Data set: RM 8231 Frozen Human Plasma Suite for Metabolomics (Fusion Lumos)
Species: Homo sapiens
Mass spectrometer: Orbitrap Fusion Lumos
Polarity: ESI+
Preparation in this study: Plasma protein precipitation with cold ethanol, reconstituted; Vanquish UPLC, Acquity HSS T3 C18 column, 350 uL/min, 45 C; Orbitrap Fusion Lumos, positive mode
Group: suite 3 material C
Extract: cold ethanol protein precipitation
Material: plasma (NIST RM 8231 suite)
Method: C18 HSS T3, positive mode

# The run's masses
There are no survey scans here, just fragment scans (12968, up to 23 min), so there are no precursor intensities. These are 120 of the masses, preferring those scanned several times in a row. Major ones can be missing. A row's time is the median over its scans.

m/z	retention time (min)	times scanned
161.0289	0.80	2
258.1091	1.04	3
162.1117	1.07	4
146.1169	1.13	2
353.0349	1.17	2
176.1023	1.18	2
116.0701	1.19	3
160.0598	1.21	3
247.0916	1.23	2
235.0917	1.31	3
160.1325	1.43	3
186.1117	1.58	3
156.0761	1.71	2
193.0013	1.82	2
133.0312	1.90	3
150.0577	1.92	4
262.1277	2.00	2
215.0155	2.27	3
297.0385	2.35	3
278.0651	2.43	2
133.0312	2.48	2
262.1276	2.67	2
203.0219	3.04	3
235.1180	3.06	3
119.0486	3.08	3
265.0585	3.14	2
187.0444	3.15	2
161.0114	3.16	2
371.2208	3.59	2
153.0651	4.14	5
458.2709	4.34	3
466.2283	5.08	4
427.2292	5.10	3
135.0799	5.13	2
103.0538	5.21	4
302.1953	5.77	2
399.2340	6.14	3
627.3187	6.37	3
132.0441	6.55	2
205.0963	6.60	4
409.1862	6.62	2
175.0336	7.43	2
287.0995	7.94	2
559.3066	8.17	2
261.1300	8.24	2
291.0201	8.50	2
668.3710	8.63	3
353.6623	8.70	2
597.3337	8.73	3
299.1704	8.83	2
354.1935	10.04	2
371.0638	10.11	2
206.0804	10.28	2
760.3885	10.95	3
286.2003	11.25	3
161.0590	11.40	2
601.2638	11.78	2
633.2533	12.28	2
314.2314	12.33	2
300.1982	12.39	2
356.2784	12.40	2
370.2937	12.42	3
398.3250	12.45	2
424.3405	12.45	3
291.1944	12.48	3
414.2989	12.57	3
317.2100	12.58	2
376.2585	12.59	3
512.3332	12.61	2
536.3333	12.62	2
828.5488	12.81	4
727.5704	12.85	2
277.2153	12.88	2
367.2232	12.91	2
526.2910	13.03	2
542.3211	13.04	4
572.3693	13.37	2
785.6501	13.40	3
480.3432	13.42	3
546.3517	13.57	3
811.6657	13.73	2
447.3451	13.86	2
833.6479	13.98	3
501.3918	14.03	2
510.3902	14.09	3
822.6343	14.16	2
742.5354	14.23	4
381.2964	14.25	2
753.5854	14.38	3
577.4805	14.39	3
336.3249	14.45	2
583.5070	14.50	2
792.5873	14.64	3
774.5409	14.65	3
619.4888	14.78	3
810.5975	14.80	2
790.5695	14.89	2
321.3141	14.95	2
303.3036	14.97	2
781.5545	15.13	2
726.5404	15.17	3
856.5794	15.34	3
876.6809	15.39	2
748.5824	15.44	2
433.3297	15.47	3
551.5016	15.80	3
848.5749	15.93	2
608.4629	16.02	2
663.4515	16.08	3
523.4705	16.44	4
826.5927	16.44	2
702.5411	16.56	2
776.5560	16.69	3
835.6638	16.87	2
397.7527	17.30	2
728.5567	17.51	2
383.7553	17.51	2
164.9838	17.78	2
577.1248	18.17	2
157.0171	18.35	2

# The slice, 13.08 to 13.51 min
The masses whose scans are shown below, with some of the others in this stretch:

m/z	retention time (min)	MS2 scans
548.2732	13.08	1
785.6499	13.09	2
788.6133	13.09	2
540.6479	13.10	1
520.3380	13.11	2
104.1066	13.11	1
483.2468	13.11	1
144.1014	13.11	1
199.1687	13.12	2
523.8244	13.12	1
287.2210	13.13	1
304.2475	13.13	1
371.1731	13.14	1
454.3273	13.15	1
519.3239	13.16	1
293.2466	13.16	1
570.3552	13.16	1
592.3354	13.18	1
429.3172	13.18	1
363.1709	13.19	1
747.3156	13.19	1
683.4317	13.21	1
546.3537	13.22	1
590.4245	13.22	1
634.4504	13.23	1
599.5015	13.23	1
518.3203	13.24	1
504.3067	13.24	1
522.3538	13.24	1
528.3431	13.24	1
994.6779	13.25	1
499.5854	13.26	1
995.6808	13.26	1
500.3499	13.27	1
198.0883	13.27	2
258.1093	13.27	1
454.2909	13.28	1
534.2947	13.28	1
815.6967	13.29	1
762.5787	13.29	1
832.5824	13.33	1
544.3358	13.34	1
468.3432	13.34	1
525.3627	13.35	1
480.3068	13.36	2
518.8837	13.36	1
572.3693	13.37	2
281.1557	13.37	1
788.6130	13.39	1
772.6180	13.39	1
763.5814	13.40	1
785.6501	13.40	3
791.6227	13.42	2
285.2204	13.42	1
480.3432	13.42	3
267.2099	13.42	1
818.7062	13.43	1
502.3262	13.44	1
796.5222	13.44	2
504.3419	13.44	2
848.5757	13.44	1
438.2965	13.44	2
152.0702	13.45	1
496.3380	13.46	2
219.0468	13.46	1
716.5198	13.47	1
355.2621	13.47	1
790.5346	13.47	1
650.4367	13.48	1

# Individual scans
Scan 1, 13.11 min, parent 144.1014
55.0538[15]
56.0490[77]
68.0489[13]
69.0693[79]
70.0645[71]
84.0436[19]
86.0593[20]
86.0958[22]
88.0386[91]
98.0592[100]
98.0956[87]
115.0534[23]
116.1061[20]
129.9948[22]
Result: Composition C7H14NO2+; not identified further. Estimated probability 0.99.
Peak formulas, by exact mass: 116.1061: C6H14NO+ loss of CO; 98.0956: C6H12N+ loss of CH2O2; 98.0592: C5H8NO+ loss of C2H6O; 88.0386: C3H6NO2+ loss of C4H8; 86.0958: C5H12N+ loss of C2H2O2; 86.0593: C4H8NO+ loss of C3H6O; 84.0436: C4H6NO+ loss of C3H8O; 70.0645: C4H8N+ loss of C3H6O2; 69.0693: C5H9+ loss of C2H5NO2; 68.0489: C4H6N+ loss of C3H8O2; 56.0490: C3H6N+ loss of C4H8O2; 55.0538: C4H7+ loss of C3H7NO2

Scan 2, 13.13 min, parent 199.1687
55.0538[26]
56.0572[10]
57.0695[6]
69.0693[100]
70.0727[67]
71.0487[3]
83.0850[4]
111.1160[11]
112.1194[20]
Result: Composition C12H23O2+; not identified further. Estimated probability 1.00.
Peak formulas, by exact mass: 111.1160: C8H15+ loss of C4H8O2; 69.0693: C5H9+ loss of C7H14O2; 57.0695: C4H9+ loss of C8H14O2; 55.0538: C4H7+ loss of C8H16O2

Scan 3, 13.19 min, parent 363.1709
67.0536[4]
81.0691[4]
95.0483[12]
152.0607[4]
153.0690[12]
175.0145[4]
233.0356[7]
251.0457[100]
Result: Putatively 2-Ethylhexyl diphenyl phosphate (C20H27O4P, [M+H]+): CCCCC(CC)COP(=O)(Oc1ccccc1)Oc1ccccc1 A positional isomer or stereoisomer could give the same spectrum. (Organic acids and derivatives / Organic phosphoric acids and derivatives).
Peak formulas, by exact mass: 251.0457: C12H12O4P+ loss of C8H16; 233.0356: C12H10O3P+ loss of C8H18O; 175.0145: C6H8O4P+ loss of C14H20; 153.0690: C12H9+; 95.0483: C6H7O+

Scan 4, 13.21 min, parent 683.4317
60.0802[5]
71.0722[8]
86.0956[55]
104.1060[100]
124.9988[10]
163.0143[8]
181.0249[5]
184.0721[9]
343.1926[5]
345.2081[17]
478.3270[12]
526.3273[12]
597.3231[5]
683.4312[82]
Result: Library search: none. Formula: undetermined. Low-mass fragments fit 104.1060 C5H14NO+, 86.0956 C5H12N+, 60.0802 C3H10N+. Often a marker: 104.1060 (choline); isomers are possible.

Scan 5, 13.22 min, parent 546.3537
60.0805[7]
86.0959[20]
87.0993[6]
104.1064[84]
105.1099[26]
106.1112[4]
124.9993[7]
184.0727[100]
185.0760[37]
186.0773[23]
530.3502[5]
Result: Lipid: LPC 20:3 (C28H52NO7P, [M+H]+). Double-bond position and branching are not determined.
Peak formulas, by exact mass: 184.0727: C5H15NO4P+; 124.9993: C2H6O4P+; 104.1064: C5H14NO+; 86.0959: C5H12N+; 60.0805: C3H10N+

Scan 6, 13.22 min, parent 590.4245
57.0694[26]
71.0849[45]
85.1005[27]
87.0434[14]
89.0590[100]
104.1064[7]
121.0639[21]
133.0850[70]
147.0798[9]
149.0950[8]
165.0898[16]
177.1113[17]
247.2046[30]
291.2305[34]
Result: Ion C31H60NO9+, likely [M+NH4]+ of C31H56O9; structure open. Estimated probability 0.98. Class: Phenol ethers.
Structure candidates for C31H56O9 [M+NH4]+, most likely first: 42% CCCCCCCCCc1ccc(OCCOCCOCCOCCOCCOCCOCCOCCO)cc1; 7% CCCCCCC(C)(C)c1ccc(OCCOCCOCCOCCOCCOCCOCCOCCO)cc1; 3% CCC(C)CCC(CC)c1ccc(OCCOCCOCCOCCOCCOCCOCCOCCO)cc1; 48% not listed
Peak formulas, by exact mass: 291.2305: C19H31O2+; 247.2046: C17H27O+; 165.0898: C10H13O2+; 149.0950: C10H13O+; 147.0798: C10H11O+; 121.0639: C8H9O+; 87.0434: C4H7O2+; 85.1005: C6H13+; 71.0849: C5H11+; 57.0694: C4H9+

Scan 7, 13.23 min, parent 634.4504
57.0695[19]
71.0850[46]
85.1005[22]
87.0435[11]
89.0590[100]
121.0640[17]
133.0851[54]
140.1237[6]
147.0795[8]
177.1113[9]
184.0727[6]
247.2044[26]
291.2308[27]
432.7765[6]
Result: [M+NH4]+ of C33H60O10. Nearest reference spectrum Nonoxynol-9, O(CCOCCOCCO)CCOCCOCCOCCOCCOCCOc1ccc(CCCCCCCCC)cc1; the fit is partial, so an isomer is as likely. (Benzenoids > Phenol ethers).
Peak formulas, by exact mass: 291.2308: C19H31O2+; 247.2044: C17H27O+; 177.1113: C8H17O4+; 147.0795: C10H11O+; 133.0851: C6H13O3+; 121.0640: C8H9O+; 89.0590: C4H9O2+; 87.0435: C4H7O2+; 85.1005: C6H13+; 71.0850: C5H11+; 57.0695: C4H9+

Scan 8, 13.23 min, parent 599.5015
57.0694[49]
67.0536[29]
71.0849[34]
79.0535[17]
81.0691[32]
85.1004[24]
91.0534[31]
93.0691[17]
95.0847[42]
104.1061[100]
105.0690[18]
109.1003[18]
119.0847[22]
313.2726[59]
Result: Tentative composition C39H67O4+. Estimated probability 0.54.
Peak formulas, by exact mass: 119.0847: C9H11+; 109.1003: C8H13+; 105.0690: C8H9+; 95.0847: C7H11+; 93.0691: C7H9+; 91.0534: C7H7+; 85.1004: C6H13+; 81.0691: C6H9+; 79.0535: C6H7+; 71.0849: C5H11+; 67.0536: C5H7+; 57.0694: C4H9+

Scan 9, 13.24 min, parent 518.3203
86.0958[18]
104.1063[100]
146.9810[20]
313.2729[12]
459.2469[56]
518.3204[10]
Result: C24H50NO7P, seen as [M+Na]+: LPC 16:0.
Peak formulas, by exact mass: 518.3204: precursor; 146.9810: C2H5NaO4P+; 104.1063: C5H14NO+; 86.0958: C5H12N+

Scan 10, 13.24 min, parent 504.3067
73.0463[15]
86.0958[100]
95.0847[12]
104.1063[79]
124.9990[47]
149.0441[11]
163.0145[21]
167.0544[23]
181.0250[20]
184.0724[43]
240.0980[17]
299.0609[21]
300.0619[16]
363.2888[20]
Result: Composition C25H47NO7P+; not identified further. Estimated probability 0.91. Class: Glycerophospholipids. May be an in-source fragment.
Peak formulas, by exact mass: 240.0980: C8H19NO5P+; 184.0724: C5H15NO4P+; 181.0250: C5H10O5P+; 163.0145: C5H8O4P+; 124.9990: C2H6O4P+; 104.1063: C5H14NO+; 95.0847: C7H11+; 86.0958: C5H12N+

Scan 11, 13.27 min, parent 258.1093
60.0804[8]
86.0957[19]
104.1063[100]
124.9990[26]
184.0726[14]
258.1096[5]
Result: Neutral formula C8H20NO6P ([M+H]+); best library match Glycero-3-phosphocholine, SMILES C[N+](C)(C)CCOP(=O)([O-])OCC(O)CO.
Peak formulas, by exact mass: 258.1096: precursor; 184.0726: C5H15NO4P+ loss of C3H6O2; 124.9990: C2H6O4P+ loss of C6H15NO2; 104.1063: C5H14NO+ loss of C3H7O5P; 86.0957: C5H12N+ loss of C3H9O6P; 60.0804: C3H10N+ loss of C5H11O6P

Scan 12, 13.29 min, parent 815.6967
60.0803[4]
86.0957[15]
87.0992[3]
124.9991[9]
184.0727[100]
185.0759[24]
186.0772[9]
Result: [M+H]+ of SM 42:1;O2, C47H95N2O6P (rule-based lipid annotation).
Peak formulas, by exact mass: 184.0727: C5H15NO4P+; 124.9991: C2H6O4P+; 86.0957: C5H12N+

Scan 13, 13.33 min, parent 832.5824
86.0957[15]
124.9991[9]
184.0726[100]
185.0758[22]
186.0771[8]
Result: Lipid: PC 40:7 (C48H82NO8P, [M+H]+).
Peak formulas, by exact mass: 184.0726: C5H15NO4P+; 124.9991: C2H6O4P+; 86.0957: C5H12N+

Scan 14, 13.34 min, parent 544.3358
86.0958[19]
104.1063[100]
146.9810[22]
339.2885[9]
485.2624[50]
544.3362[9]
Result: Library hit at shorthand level: LPC 18:1 | C26H52NO7P | [M+Na]+.
Peak formulas, by exact mass: 544.3362: precursor; 146.9810: C2H5NaO4P+; 104.1063: C5H14NO+; 86.0958: C5H12N+

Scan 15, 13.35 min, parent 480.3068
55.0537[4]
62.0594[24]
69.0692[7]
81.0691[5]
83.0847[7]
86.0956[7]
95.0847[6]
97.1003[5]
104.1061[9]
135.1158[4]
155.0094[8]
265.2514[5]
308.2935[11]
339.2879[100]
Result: LPE 18:1, C23H46NO7P, [M+H]+; lysophosphatidylethanolamine by its class-specific fragments.
Peak formulas, by exact mass: 339.2879: C21H39O3+ loss of C2H8NO4P; 308.2935: C20H38NO+ loss of C3H9O6P; 265.2514: C18H33O+; 155.0094: C3H8O5P+; 97.1003: C7H13+; 95.0847: C7H11+; 83.0847: C6H11+; 81.0691: C6H9+; 69.0692: C5H9+; 62.0594: C2H8NO+

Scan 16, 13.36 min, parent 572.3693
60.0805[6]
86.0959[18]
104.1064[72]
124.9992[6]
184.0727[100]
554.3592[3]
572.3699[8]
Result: Lipid: LPC 22:4 (C30H54NO7P, [M+H]+). The chain is known only by its carbons and double bonds.
Peak formulas, by exact mass: 572.3699: precursor; 184.0727: C5H15NO4P+; 124.9992: C2H6O4P+; 104.1064: C5H14NO+; 86.0959: C5H12N+; 60.0805: C3H10N+

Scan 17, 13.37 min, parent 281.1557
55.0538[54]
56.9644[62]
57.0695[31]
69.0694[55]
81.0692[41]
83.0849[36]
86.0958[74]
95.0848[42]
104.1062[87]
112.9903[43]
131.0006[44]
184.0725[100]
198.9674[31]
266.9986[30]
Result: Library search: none. Formula: undetermined. Low-mass fragments fit 104.1062 C5H14NO+, 95.0848 C7H11+, 83.0849 C6H11+, 81.0692 C6H9+, 69.0694 C5H9+, 57.0695 C4H9+, 55.0538 C4H7+. Often a marker: 104.1062 (choline); isomers are possible.

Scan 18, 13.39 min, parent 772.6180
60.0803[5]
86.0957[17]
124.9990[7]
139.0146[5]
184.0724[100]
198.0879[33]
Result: ether phosphatidylcholine; PC O-36:2; C44H86NO7P; [M+H]+.
Peak formulas, by exact mass: 198.0879: C6H17NO4P+; 184.0724: C5H15NO4P+; 139.0146: C3H8O4P+; 124.9990: C2H6O4P+; 86.0957: C5H12N+; 60.0803: C3H10N+

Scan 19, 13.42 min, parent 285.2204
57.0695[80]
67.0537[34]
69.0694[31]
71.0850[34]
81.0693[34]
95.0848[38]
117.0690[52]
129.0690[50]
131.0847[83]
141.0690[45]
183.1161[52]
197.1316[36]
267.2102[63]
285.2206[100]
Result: Composition C20H29O+; not identified further. Estimated probability 1.00.
Peak formulas, by exact mass: 285.2206: precursor; 197.1316: C15H17+ loss of C5H12O; 183.1161: C14H15+ loss of C6H14O; 141.0690: C11H9+ loss of C9H20O; 131.0847: C10H11+ loss of C10H18O; 129.0690: C10H9+ loss of C10H20O; 117.0690: C9H9+ loss of C11H20O; 95.0848: C7H11+ loss of C13H18O; 81.0693: C6H9+; 71.0850: C5H11+; 69.0694: C5H9+; 67.0537: C5H7+; 57.0695: C4H9+

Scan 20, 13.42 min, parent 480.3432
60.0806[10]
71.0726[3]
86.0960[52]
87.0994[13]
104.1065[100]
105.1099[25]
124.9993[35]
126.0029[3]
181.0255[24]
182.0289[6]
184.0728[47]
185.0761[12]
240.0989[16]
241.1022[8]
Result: Composition C24H51NO6P+; not identified further. Estimated probability 1.00. Class: Glycerophospholipids.
Peak formulas, by exact mass: 184.0728: C5H15NO4P+; 181.0255: C5H10O5P+; 124.9993: C2H6O4P+; 104.1065: C5H14NO+; 86.0960: C5H12N+; 60.0806: C3H10N+

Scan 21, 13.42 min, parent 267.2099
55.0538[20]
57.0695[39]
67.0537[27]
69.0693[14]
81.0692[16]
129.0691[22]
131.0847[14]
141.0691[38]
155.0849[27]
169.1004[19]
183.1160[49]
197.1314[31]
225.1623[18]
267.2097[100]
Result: Formula only (level 4): ion C20H27+; adduct uncertain.
Peak formulas, by exact mass: 267.2097: precursor; 225.1623: C17H21+ loss of C3H6; 197.1314: C15H17+ loss of C5H10; 183.1160: C14H15+ loss of C6H12; 169.1004: C13H13+ loss of C7H14; 155.0849: C12H11+ loss of C8H16; 141.0691: C11H9+ loss of C9H18; 131.0847: C10H11+ loss of C10H16; 129.0691: C10H9+ loss of C10H18; 81.0692: C6H9+ loss of C14H18; 69.0693: C5H9+ loss of C15H18; 67.0537: C5H7+; 57.0695: C4H9+; 55.0538: C4H7+

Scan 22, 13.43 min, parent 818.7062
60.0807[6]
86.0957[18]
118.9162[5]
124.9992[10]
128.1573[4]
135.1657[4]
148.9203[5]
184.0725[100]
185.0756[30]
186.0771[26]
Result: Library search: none. Formula: undetermined. Low-mass fragments fit 86.0957 C5H12N+, 60.0807 C3H10N+.

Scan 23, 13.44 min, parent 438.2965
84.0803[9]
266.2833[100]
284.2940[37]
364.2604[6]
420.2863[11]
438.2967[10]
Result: [M+H]+ of LPE O-16:1, C21H44NO6P. Estimated probability 0.92.
Peak formulas, by exact mass: 438.2967: precursor; 266.2833: C18H36N+ loss of C3H9O6P; 84.0803: C5H10N+

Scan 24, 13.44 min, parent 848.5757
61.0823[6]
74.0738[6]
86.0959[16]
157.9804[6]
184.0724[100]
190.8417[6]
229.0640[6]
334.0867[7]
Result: Likely the lipid PC 40:7;O (C48H82NO9P, [M+H]+). Estimated probability 0.80.
Peak formulas, by exact mass: 229.0640: C17H9O+; 184.0724: C5H15NO4P+; 86.0959: C5H12N+

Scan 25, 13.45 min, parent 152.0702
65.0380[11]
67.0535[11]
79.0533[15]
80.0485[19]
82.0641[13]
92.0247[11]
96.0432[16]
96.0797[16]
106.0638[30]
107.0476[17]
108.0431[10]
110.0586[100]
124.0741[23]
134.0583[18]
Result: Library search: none. Formula: undetermined. Precursor loses H2O to 134.0583, CO to 124.0741, C2H2O to 110.0586, CH2O2 to 106.0638. Low-mass fragments fit 96.0797 C6H10N+, 96.0432 C5H6NO+, 82.0641 C5H8N+, 80.0485 C5H6N+, 79.0533 C6H7+, 67.0535 C5H7+, 65.0380 C5H5+.

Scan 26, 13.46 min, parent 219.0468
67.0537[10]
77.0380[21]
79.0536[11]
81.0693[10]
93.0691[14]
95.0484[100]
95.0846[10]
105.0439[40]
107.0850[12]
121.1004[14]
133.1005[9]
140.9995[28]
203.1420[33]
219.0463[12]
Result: Diphenylsulfone, O=S(=O)(c1ccccc1)c1ccccc1; C12H10O2S, [M+H]+. No standard was run. Estimated probability 0.94. Class: Benzene and substituted derivatives.
Structure candidates for C12H10O2S [M+H]+, most likely first: 94% Diphenylsulfone, O=S(=O)(c1ccccc1)c1ccccc1; 6% not listed
Peak formulas, by exact mass: 219.0463: precursor; 140.9995: C6H5O2S+ loss of C6H6; 95.0484: C6H7O+ loss of C6H4OS; 79.0536: C6H7+ loss of C6H4O2S; 77.0380: C6H5+ phenyl; 67.0537: C5H7+ loss of C7H4O2S

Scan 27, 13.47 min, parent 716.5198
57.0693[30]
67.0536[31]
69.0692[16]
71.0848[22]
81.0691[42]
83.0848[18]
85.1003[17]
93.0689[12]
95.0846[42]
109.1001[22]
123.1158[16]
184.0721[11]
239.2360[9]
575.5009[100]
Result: Composition C39H75NO8P+; not identified further. Estimated probability 1.00. Class: Glycerophospholipids.
Peak formulas, by exact mass: 575.5009: C37H67O4+ loss of C2H8NO4P; 239.2360: C16H31O+; 184.0721: C5H15NO4P+; 123.1158: C9H15+; 109.1001: C8H13+; 95.0846: C7H11+; 93.0689: C7H9+; 85.1003: C6H13+; 83.0848: C6H11+; 81.0691: C6H9+; 71.0848: C5H11+; 69.0692: C5H9+; 67.0536: C5H7+; 57.0693: C4H9+

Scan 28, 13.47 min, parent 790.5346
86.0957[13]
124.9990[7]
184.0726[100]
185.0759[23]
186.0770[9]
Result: Composition C45H77NO8P+; not identified further. Estimated probability 1.00. Class: Glycerophospholipids.
Peak formulas, by exact mass: 184.0726: C5H15NO4P+; 124.9990: C2H6O4P+; 86.0957: C5H12N+

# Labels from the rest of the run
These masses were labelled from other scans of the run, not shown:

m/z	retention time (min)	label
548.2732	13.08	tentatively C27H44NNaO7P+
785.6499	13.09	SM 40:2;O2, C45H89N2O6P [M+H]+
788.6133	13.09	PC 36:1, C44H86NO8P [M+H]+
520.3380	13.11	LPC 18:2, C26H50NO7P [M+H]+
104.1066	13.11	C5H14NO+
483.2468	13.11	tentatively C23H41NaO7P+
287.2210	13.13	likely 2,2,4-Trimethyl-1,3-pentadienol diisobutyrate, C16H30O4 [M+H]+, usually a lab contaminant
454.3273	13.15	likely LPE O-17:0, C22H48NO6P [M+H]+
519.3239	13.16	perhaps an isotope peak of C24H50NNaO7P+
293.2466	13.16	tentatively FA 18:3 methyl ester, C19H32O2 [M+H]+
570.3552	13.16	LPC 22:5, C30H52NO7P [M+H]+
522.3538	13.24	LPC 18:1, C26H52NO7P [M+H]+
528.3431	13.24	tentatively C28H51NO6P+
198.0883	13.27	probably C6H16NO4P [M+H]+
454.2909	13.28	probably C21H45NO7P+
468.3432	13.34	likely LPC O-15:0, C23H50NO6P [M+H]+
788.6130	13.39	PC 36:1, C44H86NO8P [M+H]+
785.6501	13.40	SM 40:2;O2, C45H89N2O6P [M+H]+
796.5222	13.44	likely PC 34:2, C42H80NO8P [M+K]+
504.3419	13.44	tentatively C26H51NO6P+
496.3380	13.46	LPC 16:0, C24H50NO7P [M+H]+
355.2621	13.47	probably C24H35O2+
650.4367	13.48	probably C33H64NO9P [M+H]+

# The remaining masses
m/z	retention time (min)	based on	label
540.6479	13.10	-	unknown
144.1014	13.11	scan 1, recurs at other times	C7H14NO2+ (perhaps background, or a peak's tail)
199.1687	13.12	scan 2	C12H23O2+
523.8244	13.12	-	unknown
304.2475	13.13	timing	probably [M+NH4]+ of the molecule that gives 287.2210 (C16H30O4), usually a lab contaminant
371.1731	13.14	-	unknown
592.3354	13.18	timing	probably [M+Na]+ of the molecule that gives 570.3552 (LPC 22:5)
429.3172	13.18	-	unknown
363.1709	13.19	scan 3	putatively 2-Ethylhexyl diphenyl phosphate, C20H27O4P [M+H]+, usually a lab contaminant
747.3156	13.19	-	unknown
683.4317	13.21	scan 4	unknown
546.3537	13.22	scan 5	LPC 20:3, C28H52NO7P [M+H]+
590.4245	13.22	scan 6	probably C31H56O9 [M+NH4]+
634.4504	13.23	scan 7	tentatively Nonoxynol-9 or an isomer, C33H60O10 [M+NH4]+, usually a lab contaminant
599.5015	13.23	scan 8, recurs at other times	tentatively C39H67O4+ (perhaps background, or a peak's tail)
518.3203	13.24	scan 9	putatively LPC 16:0, C24H50NO7P [M+Na]+
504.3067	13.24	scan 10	C25H47NO7P+
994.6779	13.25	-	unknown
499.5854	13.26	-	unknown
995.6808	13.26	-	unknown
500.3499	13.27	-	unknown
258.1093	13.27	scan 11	putatively Glycero-3-phosphocholine, C8H20NO6P [M+H]+
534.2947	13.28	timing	probably [M+K]+ of the molecule that gives 518.3203 (putatively LPC 16:0)
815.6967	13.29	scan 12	SM 42:1;O2, C47H95N2O6P [M+H]+
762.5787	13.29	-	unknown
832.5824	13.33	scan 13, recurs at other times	PC 40:7, C48H82NO8P [M+H]+ (perhaps background, or a peak's tail)
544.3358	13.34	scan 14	putatively LPC 18:1, C26H52NO7P [M+Na]+
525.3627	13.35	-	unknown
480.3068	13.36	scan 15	LPE 18:1, C23H46NO7P [M+H]+
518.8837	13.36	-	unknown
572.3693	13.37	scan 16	LPC 22:4, C30H54NO7P [M+H]+
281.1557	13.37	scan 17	unknown
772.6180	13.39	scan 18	PC O-36:2, C44H86NO7P [M+H]+
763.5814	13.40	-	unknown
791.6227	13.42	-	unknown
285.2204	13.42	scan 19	C20H29O+
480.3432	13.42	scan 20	C24H51NO6P+
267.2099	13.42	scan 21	C20H27+
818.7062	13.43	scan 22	unknown
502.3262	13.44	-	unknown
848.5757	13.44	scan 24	likely PC 40:7;O, C48H82NO9P [M+H]+
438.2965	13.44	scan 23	LPE O-16:1, C21H44NO6P [M+H]+
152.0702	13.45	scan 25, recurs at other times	unknown (perhaps background, or a peak's tail)
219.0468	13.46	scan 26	Diphenylsulfone, C12H10O2S [M+H]+, usually a lab contaminant
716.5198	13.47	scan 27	C39H75NO8P+
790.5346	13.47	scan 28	C45H77NO8P+

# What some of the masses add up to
- At 13.13 min, 2 masses probably come from one molecule, likely 2,2,4-Trimethyl-1,3-pentadienol diisobutyrate (C16H30O4), usually a lab contaminant: 287.2210 [M+H]+ and 304.2475 [M+NH4]+.
- At 13.16 min, 2 masses probably come from one molecule, LPC 22:5 (C30H52NO7P): 570.3552 [M+H]+ and 592.3354 [M+Na]+.
- At 13.24 min, 2 masses probably come from one molecule, putatively LPC 16:0 (C24H50NO7P): 518.3203 [M+Na]+ and 534.2947 [M+K]+.